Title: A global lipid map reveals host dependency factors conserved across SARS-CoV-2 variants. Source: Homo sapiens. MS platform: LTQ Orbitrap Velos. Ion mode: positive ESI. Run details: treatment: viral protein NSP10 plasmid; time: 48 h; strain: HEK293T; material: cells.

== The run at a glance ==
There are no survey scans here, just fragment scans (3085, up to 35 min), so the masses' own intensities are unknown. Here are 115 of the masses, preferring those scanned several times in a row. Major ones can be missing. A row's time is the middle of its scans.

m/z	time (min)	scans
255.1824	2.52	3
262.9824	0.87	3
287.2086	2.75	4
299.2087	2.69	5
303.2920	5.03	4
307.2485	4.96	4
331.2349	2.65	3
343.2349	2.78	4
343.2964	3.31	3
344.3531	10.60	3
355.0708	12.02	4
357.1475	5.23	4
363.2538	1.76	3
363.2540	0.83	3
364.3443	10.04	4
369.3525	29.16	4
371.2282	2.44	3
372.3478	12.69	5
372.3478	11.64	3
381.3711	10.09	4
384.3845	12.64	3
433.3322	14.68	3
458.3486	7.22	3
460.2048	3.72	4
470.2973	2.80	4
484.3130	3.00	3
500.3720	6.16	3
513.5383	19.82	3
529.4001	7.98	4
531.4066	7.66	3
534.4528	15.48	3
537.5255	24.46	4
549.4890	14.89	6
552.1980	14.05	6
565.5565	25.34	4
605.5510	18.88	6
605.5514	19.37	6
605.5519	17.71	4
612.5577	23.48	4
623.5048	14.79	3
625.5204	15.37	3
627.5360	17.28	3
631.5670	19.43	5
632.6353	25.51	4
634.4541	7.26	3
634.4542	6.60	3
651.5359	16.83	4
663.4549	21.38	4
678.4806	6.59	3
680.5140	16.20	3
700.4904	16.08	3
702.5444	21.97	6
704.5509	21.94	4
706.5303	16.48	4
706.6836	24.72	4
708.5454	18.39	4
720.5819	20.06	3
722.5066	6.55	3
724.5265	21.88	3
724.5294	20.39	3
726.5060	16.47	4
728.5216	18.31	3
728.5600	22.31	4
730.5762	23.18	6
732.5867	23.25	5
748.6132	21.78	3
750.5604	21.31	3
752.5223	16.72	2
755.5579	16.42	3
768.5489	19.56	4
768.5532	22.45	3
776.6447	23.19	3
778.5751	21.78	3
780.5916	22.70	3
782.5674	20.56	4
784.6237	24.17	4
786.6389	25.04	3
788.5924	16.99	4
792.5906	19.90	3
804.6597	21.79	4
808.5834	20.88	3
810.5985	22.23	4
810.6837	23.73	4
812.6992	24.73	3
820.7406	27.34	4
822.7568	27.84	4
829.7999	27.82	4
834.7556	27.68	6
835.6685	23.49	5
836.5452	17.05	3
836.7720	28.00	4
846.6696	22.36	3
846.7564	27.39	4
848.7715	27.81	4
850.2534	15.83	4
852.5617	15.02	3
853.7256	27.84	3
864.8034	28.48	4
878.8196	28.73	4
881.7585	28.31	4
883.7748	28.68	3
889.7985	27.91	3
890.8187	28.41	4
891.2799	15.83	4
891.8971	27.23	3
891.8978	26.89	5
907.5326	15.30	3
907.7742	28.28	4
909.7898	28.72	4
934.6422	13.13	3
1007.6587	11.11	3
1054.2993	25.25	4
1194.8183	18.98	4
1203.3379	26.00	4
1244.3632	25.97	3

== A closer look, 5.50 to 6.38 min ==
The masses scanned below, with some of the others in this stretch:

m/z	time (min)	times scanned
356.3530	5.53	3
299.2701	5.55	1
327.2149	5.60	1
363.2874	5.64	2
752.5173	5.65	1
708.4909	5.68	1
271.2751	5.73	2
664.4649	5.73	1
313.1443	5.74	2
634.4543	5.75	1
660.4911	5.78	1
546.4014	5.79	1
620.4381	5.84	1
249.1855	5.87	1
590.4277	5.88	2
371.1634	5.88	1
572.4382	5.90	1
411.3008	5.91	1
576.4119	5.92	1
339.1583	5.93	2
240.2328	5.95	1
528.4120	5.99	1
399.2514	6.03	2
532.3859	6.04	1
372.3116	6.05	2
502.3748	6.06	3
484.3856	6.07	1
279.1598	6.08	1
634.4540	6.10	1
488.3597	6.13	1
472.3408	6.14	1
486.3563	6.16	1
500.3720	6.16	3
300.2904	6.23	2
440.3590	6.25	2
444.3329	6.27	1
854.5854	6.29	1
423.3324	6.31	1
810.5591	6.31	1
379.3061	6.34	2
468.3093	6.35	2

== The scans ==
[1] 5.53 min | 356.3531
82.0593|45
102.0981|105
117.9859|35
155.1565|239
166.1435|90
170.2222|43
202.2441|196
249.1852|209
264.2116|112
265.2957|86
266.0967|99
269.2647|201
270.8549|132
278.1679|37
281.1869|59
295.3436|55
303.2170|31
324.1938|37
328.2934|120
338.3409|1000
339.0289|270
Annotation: The ion is C22H46NO2+. Much of the strong signal is not assigned to this ion.

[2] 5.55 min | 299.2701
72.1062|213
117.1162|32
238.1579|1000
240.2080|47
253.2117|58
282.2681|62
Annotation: The ion is C17H35N2O2+. A better scan would help confirm this. Much of the strong signal is not assigned to this ion.

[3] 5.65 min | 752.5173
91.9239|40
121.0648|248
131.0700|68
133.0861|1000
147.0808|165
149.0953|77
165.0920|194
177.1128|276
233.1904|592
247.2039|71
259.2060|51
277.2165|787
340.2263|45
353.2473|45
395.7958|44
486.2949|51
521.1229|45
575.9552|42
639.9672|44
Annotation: [M+NH4]+ of C38H70O13; a weak lead is CC(C)(C)CC(C)(C)c1ccc(OCCOCCOCCOCCOCCOCCOCCOCCOCCOCCOCCOCCO)cc1 or something close to it. (p = 0.51).
Peak formulas, by exact mass: 121.0648: C8H9O+; 131.0700: C6H11O3+; 133.0861: C6H13O3+; 147.0808: C10H11O+; 165.0920: C10H13O2+; 177.1128: C8H17O4+; 233.1904: C16H25O+; 259.2060: C18H27O+; 277.2165: C18H29O2+; 353.2473: C24H33O2+
Candidates for C38H70O13 [M+NH4]+, with the chance of each: CC(C)(C)CC(C)(C)c1ccc(OCCOCCOCCOCCOCCOCCOCCOCCOCCOCCOCCOCCO)cc1 (42%); CCCCCCCCc1ccc(OCCOCCOCCOCCOCCOCCOCCOCCOCCOCCOCCOCCO)cc1 (17%); something else (41%)

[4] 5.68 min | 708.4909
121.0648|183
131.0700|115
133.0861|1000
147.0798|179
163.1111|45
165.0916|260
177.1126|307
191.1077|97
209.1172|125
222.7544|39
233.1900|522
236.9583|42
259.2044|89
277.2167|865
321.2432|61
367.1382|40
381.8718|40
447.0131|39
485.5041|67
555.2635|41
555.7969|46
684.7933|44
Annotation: Ion C36H70NO12+, likely [M+NH4]+ of C36H66O12; structure open. (p = 0.88).
Peak formulas, by exact mass: 121.0648: C8H9O+; 131.0700: C6H11O3+; 133.0861: C6H13O3+; 165.0916: C10H13O2+; 177.1126: C8H17O4+; 191.1077: C12H15O2+; 209.1172: C12H17O3+; 233.1900: C16H25O+; 277.2167: C18H29O2+; 321.2432: C20H33O3+
Candidates for C36H66O12 [M+NH4]+, with the chance of each: Octoxynol-11, CC(C)(C)CC(C)(C)c1ccc(OCCOCCOCCOCCOCCOCCOCCOCCOCCOCCOCCO)cc1 (44%); CCCCCCCCc1ccc(OCCOCCOCCOCCOCCOCCOCCOCCOCCOCCOCCO)cc1 (20%); something else (36%)

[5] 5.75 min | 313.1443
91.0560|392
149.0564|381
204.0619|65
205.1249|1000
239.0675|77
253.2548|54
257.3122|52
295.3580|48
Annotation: The ion is C19H21O4+. A better scan would help confirm this. Much of the strong signal is not assigned to this ion.

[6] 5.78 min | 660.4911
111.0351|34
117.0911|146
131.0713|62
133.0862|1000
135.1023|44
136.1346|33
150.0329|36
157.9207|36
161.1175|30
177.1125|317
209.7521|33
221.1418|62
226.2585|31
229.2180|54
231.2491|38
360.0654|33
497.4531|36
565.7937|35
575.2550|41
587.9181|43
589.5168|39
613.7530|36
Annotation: [M+NH4]+ of C32H66O12; a weak lead is CCCCCCCCCCOCCOCCOCCOCCOCCOCCOCCOCCOCCOCCOCCO or something close to it. (p = 0.63). Likely class: Organooxygen compounds.
Peak formulas, by exact mass: 117.0911: C6H13O2+; 131.0713: C6H11O3+; 133.0862: C6H13O3+; 135.1023: C6H15O3+; 177.1125: C8H17O4+

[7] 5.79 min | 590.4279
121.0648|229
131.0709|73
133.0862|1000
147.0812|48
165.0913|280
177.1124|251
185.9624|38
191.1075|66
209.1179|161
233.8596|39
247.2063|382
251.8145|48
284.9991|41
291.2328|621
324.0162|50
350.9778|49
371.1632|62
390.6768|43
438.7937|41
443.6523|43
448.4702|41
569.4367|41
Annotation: [M+NH4]+ of C31H56O9; a weak lead is CCCCCCCCCc1ccc(OCCOCCOCCOCCOCCOCCOCCOCCO)cc1 or something close to it. (p = 0.52).
Peak formulas, by exact mass: 121.0648: C8H9O+; 131.0709: C6H11O3+; 147.0812: C10H11O+; 165.0913: C10H13O2+; 191.1075: C12H15O2+; 209.1179: C12H17O3+; 247.2063: C17H27O+; 291.2328: C19H31O2+
Candidates for C31H56O9 [M+NH4]+, with the chance of each: CCCCCCCCCc1ccc(OCCOCCOCCOCCOCCOCCOCCOCCO)cc1 (29%); CCC(C)CCC(CC)c1ccc(OCCOCCOCCOCCOCCOCCOCCOCCO)cc1 (4%); CCCCCCC(C)(C)c1ccc(OCCOCCOCCOCCOCCOCCOCCOCCO)cc1 (4%); CCCCC(CCCC)c1ccc(OCCOCCOCCOCCOCCOCCOCCOCCO)cc1 (3%); something else (60%)

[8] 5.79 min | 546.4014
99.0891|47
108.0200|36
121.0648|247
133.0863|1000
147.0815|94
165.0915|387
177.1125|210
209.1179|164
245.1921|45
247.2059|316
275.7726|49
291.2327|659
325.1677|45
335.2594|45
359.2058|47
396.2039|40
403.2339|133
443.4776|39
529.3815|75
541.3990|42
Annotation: [M+NH4]+ of C29H52O8; a weak lead is CCCCCCCCCc1ccc(OCCOCCOCCOCCOCCOCCOCCO)cc1 or something close to it. (p = 0.51).
Peak formulas, by exact mass: 121.0648: C8H9O+; 147.0815: C10H11O+; 165.0915: C10H13O2+; 209.1179: C12H17O3+; 247.2059: C17H27O+; 291.2327: C19H31O2+; 403.2339: C20H35O8+
Candidates for C29H52O8 [M+NH4]+, with the chance of each: CCCCCCCCCc1ccc(OCCOCCOCCOCCOCCOCCOCCO)cc1 (21%); CCCCCCC(C)(C)c1ccc(OCCOCCOCCOCCOCCOCCOCCO)cc1 (17%); something else (62%)

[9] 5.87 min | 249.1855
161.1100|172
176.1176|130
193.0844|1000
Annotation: The ion is C16H25O2+. A better scan would help confirm this. Much of the strong signal is not assigned to this ion.

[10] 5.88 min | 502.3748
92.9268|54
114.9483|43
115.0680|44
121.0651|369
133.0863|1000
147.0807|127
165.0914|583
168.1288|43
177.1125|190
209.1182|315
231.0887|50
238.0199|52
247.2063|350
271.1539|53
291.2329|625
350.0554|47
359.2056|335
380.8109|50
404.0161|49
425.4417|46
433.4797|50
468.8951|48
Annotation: [M+NH4]+ of C27H48O7; a weak lead is CCCCCCCCCc1ccc(OCCOCCOCCOCCOCCOCCO)cc1 or something close to it. (p = 0.51). Likely class: Benzene and substituted derivatives.
Peak formulas, by exact mass: 121.0651: C8H9O+; 147.0807: C10H11O+; 165.0914: C10H13O2+; 209.1182: C12H17O3+; 247.2063: C17H27O+; 271.1539: C14H23O5+
Candidates for C27H48O7 [M+NH4]+, with the chance of each: CCCCCCCCCc1ccc(OCCOCCOCCOCCOCCOCCO)cc1 (37%); CCCCCCC(C)(C)c1ccc(OCCOCCOCCOCCOCCOCCO)cc1 (29%); CCC(C)CCC(CC)c1ccc(OCCOCCOCCOCCOCCOCCO)cc1 (4%); something else (30%)

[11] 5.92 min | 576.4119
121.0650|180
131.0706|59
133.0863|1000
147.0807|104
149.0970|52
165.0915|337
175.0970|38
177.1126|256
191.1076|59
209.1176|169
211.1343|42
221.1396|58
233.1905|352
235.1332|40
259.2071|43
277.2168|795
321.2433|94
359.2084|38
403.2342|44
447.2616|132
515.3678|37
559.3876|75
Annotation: [M+NH4]+ of C30H54O9; best candidate, uncertain: Anapoe-X-114, CC(C)(C)CC(C)(C)c1ccc(OCCOCCOCCOCCOCCOCCOCCOCCO)cc1. (p = 0.61). Likely class: Benzene and substituted derivatives.
Peak formulas, by exact mass: 121.0650: C8H9O+; 131.0706: C6H11O3+; 133.0863: C6H13O3+; 147.0807: C10H11O+; 149.0970: C10H13O+; 165.0915: C10H13O2+; 177.1126: C8H17O4+; 191.1076: C12H15O2+; 209.1176: C12H17O3+; 211.1343: C12H19O3+; 221.1396: C10H21O5+; 233.1905: C16H25O+; 235.1332: C14H19O3+; 259.2071: C18H27O+; 277.2168: C18H29O2+; 403.2342: C20H35O8+
Candidates for C30H54O9 [M+NH4]+, with the chance of each: Anapoe-X-114, CC(C)(C)CC(C)(C)c1ccc(OCCOCCOCCOCCOCCOCCOCCOCCO)cc1 (61%); something else (39%)

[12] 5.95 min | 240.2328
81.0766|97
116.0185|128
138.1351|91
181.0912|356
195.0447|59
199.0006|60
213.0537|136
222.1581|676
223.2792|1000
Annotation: Tentative composition C15H30NO+. A better scan would help confirm this. Much of the strong signal is not assigned to this ion.

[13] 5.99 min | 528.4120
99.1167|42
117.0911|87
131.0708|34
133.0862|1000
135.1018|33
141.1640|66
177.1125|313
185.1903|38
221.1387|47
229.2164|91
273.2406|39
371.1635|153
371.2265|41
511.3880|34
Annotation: [M+NH4]+ of C26H54O9; a weak lead is CCCCCCCCCCOCCOCCOCCOCCOCCOCCOCCOCCO or something close to it. (p = 0.53). Likely class: Organooxygen compounds.
Peak formulas, by exact mass: 99.1167: C7H15+; 117.0911: C6H13O2+; 133.0862: C6H13O3+; 141.1640: C10H21+; 177.1125: C8H17O4+; 221.1387: C10H21O5+; 229.2164: C14H29O2+

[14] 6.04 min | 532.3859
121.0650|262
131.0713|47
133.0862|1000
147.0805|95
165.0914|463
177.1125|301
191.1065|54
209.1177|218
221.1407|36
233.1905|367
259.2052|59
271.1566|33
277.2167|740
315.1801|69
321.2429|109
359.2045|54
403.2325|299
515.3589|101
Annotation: [M+NH4]+ of C28H50O8, probably CC(C)(C)CC(C)(C)c1ccc(OCCOCCOCCOCCOCCOCCOCCO)cc1. (p = 0.72). Likely class: Benzene and substituted derivatives.
Peak formulas, by exact mass: 121.0650: C8H9O+; 131.0713: C6H11O3+; 147.0805: C10H11O+; 165.0914: C10H13O2+; 191.1065: C12H15O2+; 209.1177: C12H17O3+; 233.1905: C16H25O+; 277.2167: C18H29O2+; 315.1801: C16H27O6+; 403.2325: C20H35O8+; 515.3589: C28H51O8+ (NH3 lost)
Candidates for C28H50O8 [M+NH4]+, with the chance of each: CC(C)(C)CC(C)(C)c1ccc(OCCOCCOCCOCCOCCOCCOCCO)cc1 (72%); something else (28%)

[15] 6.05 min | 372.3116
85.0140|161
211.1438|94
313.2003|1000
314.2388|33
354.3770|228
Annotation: The ion is C21H42NO4+. A better scan would help confirm this. Much of the strong signal is not assigned to this ion.

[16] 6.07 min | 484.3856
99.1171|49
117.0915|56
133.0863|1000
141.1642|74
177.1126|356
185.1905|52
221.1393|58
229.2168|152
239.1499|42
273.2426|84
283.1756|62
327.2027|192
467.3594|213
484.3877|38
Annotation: [M+NH4]+ of C24H50O8; a weak lead is CCCCCCCCCCOCCOCCOCCOCCOCCOCCOCCO or something close to it. (p = 0.56). Likely class: Organooxygen compounds.
Peak formulas, by exact mass: 99.1171: C7H15+; 117.0915: C6H13O2+; 133.0863: C6H13O3+; 141.1642: C10H21+; 177.1126: C8H17O4+; 185.1905: C12H25O+; 221.1393: C10H21O5+; 229.2168: C14H29O2+; 239.1499: C10H23O6+; 283.1756: C12H27O7+; 327.2027: C14H31O8+; 467.3594: C24H51O8+ (NH3 lost); 484.3877: C24H54NO8+ precursor

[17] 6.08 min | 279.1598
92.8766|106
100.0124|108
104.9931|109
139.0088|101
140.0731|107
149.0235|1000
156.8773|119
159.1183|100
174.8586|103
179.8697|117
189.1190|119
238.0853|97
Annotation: Ion C16H23O4+, likely [M+H]+ of C16H22O4; structure open. (p = 0.75). Likely class: Benzene and substituted derivatives.
Peak formulas, by exact mass: 149.0235: C8H5O3+
Candidates for C16H22O4 [M+H]+, with the chance of each: Octyl hydrogen phthalate, CCCCCCCCOC(=O)c1ccccc1C(=O)O (10%); Diisobutyl phthalate, CC(C)COC(=O)c1ccccc1C(=O)OCC(C)C (5%); Dibutyl phthalate, CCCCOC(=O)c1ccccc1C(=O)OCCCC (4%); something else (81%)

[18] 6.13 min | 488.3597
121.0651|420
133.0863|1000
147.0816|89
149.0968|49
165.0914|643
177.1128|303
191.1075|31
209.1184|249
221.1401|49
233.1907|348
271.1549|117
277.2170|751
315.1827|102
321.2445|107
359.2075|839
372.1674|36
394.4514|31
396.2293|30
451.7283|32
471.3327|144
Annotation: [M+NH4]+ of C26H46O7, probably CC(C)(C)CC(C)(C)c1ccc(OCCOCCOCCOCCOCCOCCO)cc1. (p = 0.73). Likely class: Benzene and substituted derivatives.
Peak formulas, by exact mass: 121.0651: C8H9O+; 147.0816: C10H11O+; 149.0968: C10H13O+; 165.0914: C10H13O2+; 209.1184: C12H17O3+; 233.1907: C16H25O+; 271.1549: C14H23O5+; 359.2075: C18H31O7+; 471.3327: C26H47O7+ (NH3 lost)
Candidates for C26H46O7 [M+NH4]+, with the chance of each: CC(C)(C)CC(C)(C)c1ccc(OCCOCCOCCOCCOCCOCCO)cc1 (73%); something else (27%)

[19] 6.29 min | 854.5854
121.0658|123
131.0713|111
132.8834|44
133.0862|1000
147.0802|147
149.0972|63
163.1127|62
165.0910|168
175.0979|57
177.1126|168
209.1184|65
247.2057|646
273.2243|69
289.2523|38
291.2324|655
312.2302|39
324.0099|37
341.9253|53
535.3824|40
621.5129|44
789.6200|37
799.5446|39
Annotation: [M+NH4]+ of C43H80O15; a weak lead is CCCCCCCCCc1ccc(OCCOCCOCCOCCOCCOCCOCCOCCOCCOCCOCCOCCOCCOCCO)cc1 or something close to it. (p = 0.51).
Peak formulas, by exact mass: 121.0658: C8H9O+; 131.0713: C6H11O3+; 133.0862: C6H13O3+; 147.0802: C10H11O+; 149.0972: C10H13O+; 163.1127: C11H15O+; 165.0910: C10H13O2+; 177.1126: C8H17O4+; 209.1184: C12H17O3+; 247.2057: C17H27O+; 291.2324: C19H31O2+
Candidates for C43H80O15 [M+NH4]+, with the chance of each: CCCCCCCCCc1ccc(OCCOCCOCCOCCOCCOCCOCCOCCOCCOCCOCCOCCOCCOCCO)cc1 (23%); CCC(C)CCC(CC)c1ccc(OCCOCCOCCOCCOCCOCCOCCOCCOCCOCCOCCOCCOCCOCCO)cc1 (4%); CCCCCCC(C)(C)c1ccc(OCCOCCOCCOCCOCCOCCOCCOCCOCCOCCOCCOCCOCCOCCO)cc1 (3%); something else (70%)

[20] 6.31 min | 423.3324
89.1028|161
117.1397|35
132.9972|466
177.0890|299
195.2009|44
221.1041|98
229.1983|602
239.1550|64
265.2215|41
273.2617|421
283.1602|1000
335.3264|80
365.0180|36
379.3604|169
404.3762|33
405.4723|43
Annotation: Tentative composition C22H47O7+. A better scan would help confirm this. Much of the strong signal is not assigned to this ion.

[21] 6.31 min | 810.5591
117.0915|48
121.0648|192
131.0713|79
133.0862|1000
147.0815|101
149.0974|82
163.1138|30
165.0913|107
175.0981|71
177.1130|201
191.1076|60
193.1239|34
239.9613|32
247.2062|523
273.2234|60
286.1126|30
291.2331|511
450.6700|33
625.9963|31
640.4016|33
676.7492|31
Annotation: [M+NH4]+ of C41H76O14; a weak lead is CCCCCCCCCc1ccc(OCCOCCOCCOCCOCCOCCOCCOCCOCCOCCOCCOCCOCCO)cc1 or something close to it. (p = 0.52). Likely class: Phenol ethers.
Peak formulas, by exact mass: 117.0915: C6H13O2+; 121.0648: C8H9O+; 131.0713: C6H11O3+; 133.0862: C6H13O3+; 147.0815: C10H11O+; 149.0974: C10H13O+; 165.0913: C10H13O2+; 177.1130: C8H17O4+; 191.1076: C12H15O2+; 247.2062: C17H27O+; 291.2331: C19H31O2+
Candidates for C41H76O14 [M+NH4]+, with the chance of each: CCCCCCCCCc1ccc(OCCOCCOCCOCCOCCOCCOCCOCCOCCOCCOCCOCCOCCO)cc1 (38%); CCC(C)CCC(CC)c1ccc(OCCOCCOCCOCCOCCOCCOCCOCCOCCOCCOCCOCCOCCO)cc1 (6%); CCCCCCC(C)(C)c1ccc(OCCOCCOCCOCCOCCOCCOCCOCCOCCOCCOCCOCCOCCO)cc1 (5%); CCCCCC(C)(CC)c1ccc(OCCOCCOCCOCCOCCOCCOCCOCCOCCOCCOCCOCCOCCO)cc1 (4%); something else (47%)

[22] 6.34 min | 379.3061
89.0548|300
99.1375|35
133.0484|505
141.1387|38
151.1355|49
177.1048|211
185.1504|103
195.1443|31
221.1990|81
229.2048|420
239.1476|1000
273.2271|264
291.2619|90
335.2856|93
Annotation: The ion is C20H43O6+. A better scan would help confirm this.

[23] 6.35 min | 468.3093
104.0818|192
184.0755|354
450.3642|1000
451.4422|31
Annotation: The ion is C22H47NO7P+. Much of the strong signal is not assigned to this ion.

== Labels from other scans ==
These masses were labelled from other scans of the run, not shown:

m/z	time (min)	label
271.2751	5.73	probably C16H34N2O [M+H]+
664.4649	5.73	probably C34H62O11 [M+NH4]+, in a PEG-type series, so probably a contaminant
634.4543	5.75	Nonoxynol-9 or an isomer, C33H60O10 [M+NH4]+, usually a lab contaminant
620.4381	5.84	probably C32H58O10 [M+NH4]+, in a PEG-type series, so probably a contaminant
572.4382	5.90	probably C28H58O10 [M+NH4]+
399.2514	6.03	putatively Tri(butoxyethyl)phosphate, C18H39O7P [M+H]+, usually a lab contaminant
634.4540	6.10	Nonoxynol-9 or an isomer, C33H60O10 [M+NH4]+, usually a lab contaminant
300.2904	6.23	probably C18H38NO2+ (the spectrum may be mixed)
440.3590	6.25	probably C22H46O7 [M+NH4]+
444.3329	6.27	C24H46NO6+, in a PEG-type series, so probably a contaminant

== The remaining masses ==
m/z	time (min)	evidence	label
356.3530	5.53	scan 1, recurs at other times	probably C22H46NO2+ (the spectrum may be mixed) (perhaps background, or a peak's tail)
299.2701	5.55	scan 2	probably C17H35N2O2+ (the spectrum may be mixed)
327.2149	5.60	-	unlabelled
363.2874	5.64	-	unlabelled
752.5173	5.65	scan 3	tentatively CC(C)(C)CC(C)(C)c1ccc(OCCOCCOCCOCCOCCOCCOCCOCCOCCOCCOCCOCCO)cc1 or an isomer, C38H70O13 [M+NH4]+, usually a lab contaminant
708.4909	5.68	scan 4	probably C36H66O12 [M+NH4]+, in a PEG-type series, so probably a contaminant
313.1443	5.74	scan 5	probably C19H21O4+ (the spectrum may be mixed)
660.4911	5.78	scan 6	tentatively CCCCCCCCCCOCCOCCOCCOCCOCCOCCOCCOCCOCCOCCOCCO or an isomer, C32H66O12 [M+NH4]+, usually a lab contaminant
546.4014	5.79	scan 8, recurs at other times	tentatively CCCCCCCCCc1ccc(OCCOCCOCCOCCOCCOCCOCCO)cc1 or an isomer, C29H52O8 [M+NH4]+, usually a lab contaminant (perhaps background, or a peak's tail)
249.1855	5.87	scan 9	probably C16H25O2+ (the spectrum may be mixed)
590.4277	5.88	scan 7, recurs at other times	tentatively CCCCCCCCCc1ccc(OCCOCCOCCOCCOCCOCCOCCOCCO)cc1 or an isomer, C31H56O9 [M+NH4]+, usually a lab contaminant (perhaps background, or a peak's tail)
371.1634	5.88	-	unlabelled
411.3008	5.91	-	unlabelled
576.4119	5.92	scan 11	tentatively Anapoe-X-114, C30H54O9 [M+NH4]+, usually a lab contaminant
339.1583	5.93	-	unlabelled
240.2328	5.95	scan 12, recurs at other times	tentatively C15H30NO+ (the spectrum may be mixed) (perhaps background, or a peak's tail)
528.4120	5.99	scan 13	tentatively CCCCCCCCCCOCCOCCOCCOCCOCCOCCOCCOCCO or an isomer, C26H54O9 [M+NH4]+, usually a lab contaminant
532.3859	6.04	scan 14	likely CC(C)(C)CC(C)(C)c1ccc(OCCOCCOCCOCCOCCOCCOCCO)cc1, C28H50O8 [M+NH4]+, usually a lab contaminant
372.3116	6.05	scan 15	probably C21H42NO4+ (the spectrum may be mixed)
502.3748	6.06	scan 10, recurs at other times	tentatively CCCCCCCCCc1ccc(OCCOCCOCCOCCOCCOCCO)cc1 or an isomer, C27H48O7 [M+NH4]+, usually a lab contaminant (perhaps background, or a peak's tail)
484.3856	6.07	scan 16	tentatively CCCCCCCCCCOCCOCCOCCOCCOCCOCCOCCO or an isomer, C24H50O8 [M+NH4]+, usually a lab contaminant
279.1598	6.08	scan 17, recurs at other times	probably C16H22O4 [M+H]+ (perhaps background, or a peak's tail)
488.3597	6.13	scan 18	likely CC(C)(C)CC(C)(C)c1ccc(OCCOCCOCCOCCOCCOCCO)cc1, C26H46O7 [M+NH4]+, usually a lab contaminant
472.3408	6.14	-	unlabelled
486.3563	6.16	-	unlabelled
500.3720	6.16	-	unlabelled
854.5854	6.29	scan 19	tentatively CCCCCCCCCc1ccc(OCCOCCOCCOCCOCCOCCOCCOCCOCCOCCOCCOCCOCCOCCO)cc1 or an isomer, C43H80O15 [M+NH4]+, usually a lab contaminant
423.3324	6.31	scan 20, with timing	probably [M+H]+ of the molecule that gives 440.3590 (C22H46O7)
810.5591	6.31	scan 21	tentatively CCCCCCCCCc1ccc(OCCOCCOCCOCCOCCOCCOCCOCCOCCOCCOCCOCCOCCO)cc1 or an isomer, C41H76O14 [M+NH4]+, usually a lab contaminant
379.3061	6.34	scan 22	probably C20H43O6+
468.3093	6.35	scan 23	probably C22H47NO7P+ (the spectrum may be mixed)

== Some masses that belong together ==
- At 6.25 min, 2 masses probably come from one molecule, C22H46O7: 440.3590 [M+NH4]+ and 423.3324 [M+H]+.